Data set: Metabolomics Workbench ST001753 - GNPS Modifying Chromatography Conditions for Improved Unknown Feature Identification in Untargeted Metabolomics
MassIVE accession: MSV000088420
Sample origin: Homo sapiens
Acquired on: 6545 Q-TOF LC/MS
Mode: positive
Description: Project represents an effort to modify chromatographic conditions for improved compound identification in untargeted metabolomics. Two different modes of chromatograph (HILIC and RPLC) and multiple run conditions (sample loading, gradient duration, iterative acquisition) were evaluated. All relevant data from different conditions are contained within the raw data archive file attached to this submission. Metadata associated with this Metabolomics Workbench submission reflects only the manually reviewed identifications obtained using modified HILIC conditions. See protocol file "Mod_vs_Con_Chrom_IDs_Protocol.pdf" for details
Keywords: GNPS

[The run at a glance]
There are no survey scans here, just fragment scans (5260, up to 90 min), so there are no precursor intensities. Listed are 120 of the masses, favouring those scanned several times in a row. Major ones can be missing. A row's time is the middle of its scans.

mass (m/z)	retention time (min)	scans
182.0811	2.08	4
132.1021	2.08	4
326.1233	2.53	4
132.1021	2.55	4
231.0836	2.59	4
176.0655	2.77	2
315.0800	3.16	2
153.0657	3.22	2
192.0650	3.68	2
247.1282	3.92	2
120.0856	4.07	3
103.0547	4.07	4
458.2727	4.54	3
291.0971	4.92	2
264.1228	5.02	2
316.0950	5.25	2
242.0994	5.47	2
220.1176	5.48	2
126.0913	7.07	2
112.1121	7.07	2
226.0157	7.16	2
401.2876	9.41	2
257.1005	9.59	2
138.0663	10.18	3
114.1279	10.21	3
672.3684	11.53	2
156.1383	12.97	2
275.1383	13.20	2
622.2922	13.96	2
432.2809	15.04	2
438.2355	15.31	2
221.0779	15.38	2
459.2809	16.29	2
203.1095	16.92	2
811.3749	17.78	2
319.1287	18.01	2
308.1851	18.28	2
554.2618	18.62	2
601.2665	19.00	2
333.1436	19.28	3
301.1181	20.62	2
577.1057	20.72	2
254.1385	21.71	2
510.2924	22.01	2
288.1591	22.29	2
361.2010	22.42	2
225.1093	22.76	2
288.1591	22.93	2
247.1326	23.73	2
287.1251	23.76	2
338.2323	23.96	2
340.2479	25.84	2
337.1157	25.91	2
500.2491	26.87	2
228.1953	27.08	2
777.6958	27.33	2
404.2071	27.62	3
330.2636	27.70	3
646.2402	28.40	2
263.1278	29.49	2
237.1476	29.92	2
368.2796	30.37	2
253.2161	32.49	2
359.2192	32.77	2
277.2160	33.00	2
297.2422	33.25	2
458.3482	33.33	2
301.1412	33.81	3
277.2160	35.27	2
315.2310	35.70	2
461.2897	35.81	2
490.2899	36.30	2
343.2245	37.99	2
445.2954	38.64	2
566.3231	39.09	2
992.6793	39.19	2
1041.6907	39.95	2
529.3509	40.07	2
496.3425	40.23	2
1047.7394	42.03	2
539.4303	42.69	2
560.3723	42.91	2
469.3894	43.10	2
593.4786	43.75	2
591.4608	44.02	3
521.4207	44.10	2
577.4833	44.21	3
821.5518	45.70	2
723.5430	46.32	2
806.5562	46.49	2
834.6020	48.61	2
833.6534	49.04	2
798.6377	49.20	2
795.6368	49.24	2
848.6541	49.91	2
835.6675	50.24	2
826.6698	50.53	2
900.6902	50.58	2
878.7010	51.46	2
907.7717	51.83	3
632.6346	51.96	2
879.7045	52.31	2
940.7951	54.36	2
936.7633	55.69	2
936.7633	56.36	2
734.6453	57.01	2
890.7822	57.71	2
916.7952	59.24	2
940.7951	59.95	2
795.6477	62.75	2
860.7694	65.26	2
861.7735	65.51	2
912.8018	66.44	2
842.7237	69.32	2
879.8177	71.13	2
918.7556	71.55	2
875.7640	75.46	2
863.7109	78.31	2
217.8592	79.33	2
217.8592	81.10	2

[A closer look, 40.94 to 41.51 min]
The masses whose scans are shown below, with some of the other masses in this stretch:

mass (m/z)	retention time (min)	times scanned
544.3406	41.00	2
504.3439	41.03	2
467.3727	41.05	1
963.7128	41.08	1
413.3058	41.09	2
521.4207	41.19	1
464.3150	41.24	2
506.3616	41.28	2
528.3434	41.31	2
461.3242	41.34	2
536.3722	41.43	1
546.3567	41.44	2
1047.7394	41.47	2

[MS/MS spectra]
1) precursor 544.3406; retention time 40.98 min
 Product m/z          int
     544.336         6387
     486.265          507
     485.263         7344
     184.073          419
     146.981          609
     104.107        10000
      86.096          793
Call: LPC 18:1, C26H52NO7P, [M+Na]+ (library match). Class: lysophosphatidylcholine.
Fragment ions:
m/z 86.096 C5H12N+
m/z 104.107 C5H14NO+
m/z 146.981 C2H5NaO4P+
m/z 485.263 C23H43NaO7P+
m/z 544.336 C26H52NNaO7P+ (precursor)

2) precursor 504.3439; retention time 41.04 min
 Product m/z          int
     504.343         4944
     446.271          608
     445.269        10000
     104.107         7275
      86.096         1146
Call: A weak lead: LPC O-16:0, C24H52NO6P, [M+Na]+.
Fragment ions:
m/z 86.096 C5H12N+
m/z 104.107 C5H14NO+
m/z 445.269 C21H43NaO6P+
m/z 504.343 C24H52NNaO6P+ (precursor)

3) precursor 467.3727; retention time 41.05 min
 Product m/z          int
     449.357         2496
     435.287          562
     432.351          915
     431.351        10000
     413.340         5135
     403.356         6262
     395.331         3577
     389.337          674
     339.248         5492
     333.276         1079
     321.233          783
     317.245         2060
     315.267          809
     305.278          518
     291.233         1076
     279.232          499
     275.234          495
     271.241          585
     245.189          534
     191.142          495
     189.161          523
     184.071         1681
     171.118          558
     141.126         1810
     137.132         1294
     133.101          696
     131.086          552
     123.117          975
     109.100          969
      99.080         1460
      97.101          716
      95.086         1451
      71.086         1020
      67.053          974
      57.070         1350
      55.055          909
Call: Ion formula C28H51O5+; adduct and structure open.
Fragment ions:
m/z 55.055 C4H7+
m/z 57.070 C4H9+
m/z 67.053 C5H7+
m/z 71.086 C5H11+
m/z 95.086 C7H11+
m/z 97.101 C7H13+
m/z 99.080 C6H11O+
m/z 109.100 C8H13+
m/z 123.117 C9H15+
m/z 131.086 C10H11+
m/z 133.101 C10H13+
m/z 137.132 C10H17+
m/z 191.142 C13H19O+
m/z 245.189 C17H25O+
m/z 279.232 C18H31O2+
m/z 333.276 C22H37O2+
m/z 395.331 C28H43O+
m/z 403.356 C27H47O2+
m/z 413.340 C28H45O2+
m/z 431.351 C28H47O3+

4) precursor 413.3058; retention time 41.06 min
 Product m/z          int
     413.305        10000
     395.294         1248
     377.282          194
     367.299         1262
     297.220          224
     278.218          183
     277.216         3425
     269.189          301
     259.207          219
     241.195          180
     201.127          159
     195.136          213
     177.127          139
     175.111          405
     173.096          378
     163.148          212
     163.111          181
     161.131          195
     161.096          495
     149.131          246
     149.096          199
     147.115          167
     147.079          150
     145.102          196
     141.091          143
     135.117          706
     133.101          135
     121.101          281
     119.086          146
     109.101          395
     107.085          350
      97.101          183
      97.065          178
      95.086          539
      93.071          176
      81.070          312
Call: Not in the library, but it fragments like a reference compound (CC(CCC(=O)O)C1CCC2C3=CC=C4CC(=O)CCC4(C)C3CCC21C) offset by +42.0470 = +C3H6. Formula C27H40O3, [M+H]+. The link is tentative.
Fragment ions:
m/z 95.086 C7H11+
m/z 97.065 C6H9O+
m/z 107.085 C8H11+
m/z 119.086 C9H11+
m/z 121.101 C9H13+
m/z 133.101 C10H13+
m/z 135.117 C10H15+
m/z 145.102 C11H13+
m/z 147.079 C10H11O+
m/z 149.096 C10H13O+
m/z 149.131 C11H17+
m/z 161.096 C11H13O+
m/z 163.111 C11H15O+
m/z 163.148 C12H19+
m/z 173.096 C12H13O+
m/z 175.111 C12H15O+
m/z 177.127 C12H17O+
m/z 241.195 C18H25+
m/z 277.216 C18H29O2+
m/z 377.282 C27H37O+
m/z 395.294 C27H39O2+
m/z 413.305 C27H41O3+ (precursor)

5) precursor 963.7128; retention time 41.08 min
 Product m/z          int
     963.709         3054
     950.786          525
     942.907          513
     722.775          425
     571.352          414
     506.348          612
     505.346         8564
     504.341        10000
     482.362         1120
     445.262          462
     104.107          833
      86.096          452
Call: A weak lead: LPC O-16:0, C24H52NO6P, [2M+H]+. Another ion of the same compound would help confirm this.
Fragment ions:
m/z 86.096 C5H12N+
m/z 104.107 C5H14NO+
m/z 963.709 C48H105N2O12P2+ (precursor)

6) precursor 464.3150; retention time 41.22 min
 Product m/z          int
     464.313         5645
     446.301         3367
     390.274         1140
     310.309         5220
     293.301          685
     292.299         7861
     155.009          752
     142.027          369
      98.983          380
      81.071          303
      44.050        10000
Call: Likely the lipid LPE O-18:2 (C23H46NO6P, [M+H]+).
Fragment ions:
m/z 44.050 C2H6N+
m/z 292.299 C20H38N+
m/z 310.309 C20H40NO+
m/z 390.274 C20H41NO4P+
m/z 446.301 C23H45NO5P+
m/z 464.313 C23H47NO6P+ (precursor)

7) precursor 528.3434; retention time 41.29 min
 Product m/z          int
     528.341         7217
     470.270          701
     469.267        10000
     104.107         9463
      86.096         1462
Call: Likely the lipid LPC O-18:2 (C26H52NO6P, [M+Na]+).
Fragment ions:
m/z 86.096 C5H12N+
m/z 104.107 C5H14NO+
m/z 469.267 C23H43NaO6P+
m/z 528.341 C26H52NNaO6P+ (precursor)

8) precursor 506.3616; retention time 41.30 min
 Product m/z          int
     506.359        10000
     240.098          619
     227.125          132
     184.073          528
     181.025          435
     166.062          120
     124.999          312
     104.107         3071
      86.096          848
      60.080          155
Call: Comes out with scan 7, and together they fit one molecule, C26H52NO6P, as [M+Na]+ there and [M+H]+ here. Lipid LPC O-18:2 (C26H52NO6P, [M+H]+); chains and positions are not fixed.
Fragment ions:
m/z 60.080 C3H10N+
m/z 86.096 C5H12N+
m/z 104.107 C5H14NO+
m/z 124.999 C2H6O4P+
m/z 181.025 C5H10O5P+
m/z 184.073 C5H15NO4P+
m/z 240.098 C8H19NO5P+
m/z 506.359 C26H53NO6P+ (precursor)

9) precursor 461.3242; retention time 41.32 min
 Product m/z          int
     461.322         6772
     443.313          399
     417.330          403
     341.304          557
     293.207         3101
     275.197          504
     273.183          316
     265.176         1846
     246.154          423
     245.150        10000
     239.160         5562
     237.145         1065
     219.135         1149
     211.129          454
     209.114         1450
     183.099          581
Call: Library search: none. Formula candidates: C26H46NaO5+, score 0.13.

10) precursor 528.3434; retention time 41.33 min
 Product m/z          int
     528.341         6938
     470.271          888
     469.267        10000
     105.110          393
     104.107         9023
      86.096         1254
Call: Likely the lipid LPC O-18:2 (C26H52NO6P, [M+Na]+).
Fragment ions:
m/z 86.096 C5H12N+
m/z 104.107 C5H14NO+
m/z 469.267 C23H43NaO6P+
m/z 528.341 C26H52NNaO6P+ (precursor)

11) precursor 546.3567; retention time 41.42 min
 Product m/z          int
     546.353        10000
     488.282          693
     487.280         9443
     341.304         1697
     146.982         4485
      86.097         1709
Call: Likely the lipid LPC 18:0 (C26H54NO7P, [M+Na]+).
Fragment ions:
m/z 86.097 C5H12N+
m/z 146.982 C2H5NaO4P+
m/z 341.304 C21H41O3+
m/z 487.280 C23H45NaO7P+
m/z 546.353 C26H54NNaO7P+ (precursor)

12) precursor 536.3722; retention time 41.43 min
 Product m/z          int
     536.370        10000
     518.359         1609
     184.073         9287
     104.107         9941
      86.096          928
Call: lysophosphatidylcholine; LPC 19:1; C27H54NO7P; [M+H]+.
Fragment ions:
m/z 86.096 C5H12N+
m/z 104.107 C5H14NO+
m/z 184.073 C5H15NO4P+
m/z 518.359 C27H53NO6P+
m/z 536.370 C27H55NO7P+ (precursor)

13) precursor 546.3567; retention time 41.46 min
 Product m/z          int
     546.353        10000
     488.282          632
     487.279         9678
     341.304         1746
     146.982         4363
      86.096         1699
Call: Likely the lipid LPC 18:0 (C26H54NO7P, [M+Na]+).
Fragment ions:
m/z 86.096 C5H12N+
m/z 146.982 C2H5NaO4P+
m/z 341.304 C21H41O3+
m/z 487.279 C23H45NaO7P+
m/z 546.353 C26H54NNaO7P+ (precursor)

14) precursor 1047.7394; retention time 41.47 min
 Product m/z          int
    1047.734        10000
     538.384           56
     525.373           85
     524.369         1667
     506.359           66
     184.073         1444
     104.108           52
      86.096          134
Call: Appears at about the same time as scan 11, and together they fit one molecule, C26H54NO7P, as [M+Na]+ there and [2M+H]+ here. So this ion is probably C52H109N2O14P2+.

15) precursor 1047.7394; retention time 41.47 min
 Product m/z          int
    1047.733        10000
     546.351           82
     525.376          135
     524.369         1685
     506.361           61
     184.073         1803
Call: Elutes with scan 11, and the two masses fit one molecule, C26H54NO7P, as [M+Na]+ there and [2M+H]+ here. That would make the ion C52H109N2O14P2+.
Fragment ions:
m/z 184.073 C5H15NO4P+
m/z 1047.733 C52H109N2O14P2+ (precursor)

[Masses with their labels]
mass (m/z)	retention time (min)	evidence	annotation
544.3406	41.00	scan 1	putatively LPC 18:1, C26H52NO7P [M+Na]+
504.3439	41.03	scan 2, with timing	probably [M+Na]+ of the molecule that gives 963.7128 (tentatively LPC O-16:0)
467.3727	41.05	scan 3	C28H51O5+
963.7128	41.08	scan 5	tentatively LPC O-16:0, C24H52NO6P [2M+H]+
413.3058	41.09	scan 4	probably C27H40O3 [M+H]+
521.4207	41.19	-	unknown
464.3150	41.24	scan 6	likely LPE O-18:2, C23H46NO6P [M+H]+
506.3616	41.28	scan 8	LPC O-18:2, C26H52NO6P [M+H]+
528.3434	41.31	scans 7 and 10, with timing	probably [M+Na]+ of the molecule that gives 506.3616 (LPC O-18:2)
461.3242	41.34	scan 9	unknown
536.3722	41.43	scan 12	LPC 19:1, C27H54NO7P [M+H]+
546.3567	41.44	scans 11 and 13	likely LPC 18:0, C26H54NO7P [M+Na]+
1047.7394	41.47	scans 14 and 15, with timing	probably [2M+H]+ of the molecule that gives 546.3567 (likely LPC 18:0)

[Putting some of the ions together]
- At 41.08 min, 2 masses probably come from one molecule, tentatively LPC O-16:0 (C24H52NO6P): 963.7128 [2M+H]+ and 504.3439 [M+Na]+.
- At 41.28 min, 2 masses probably come from one molecule, LPC O-18:2 (C26H52NO6P): 506.3616 [M+H]+ and 528.3434 [M+Na]+.
- At 41.44 min, 2 masses probably come from one molecule, likely LPC 18:0 (C26H54NO7P): 546.3567 [M+Na]+ and 1047.7394 [2M+H]+.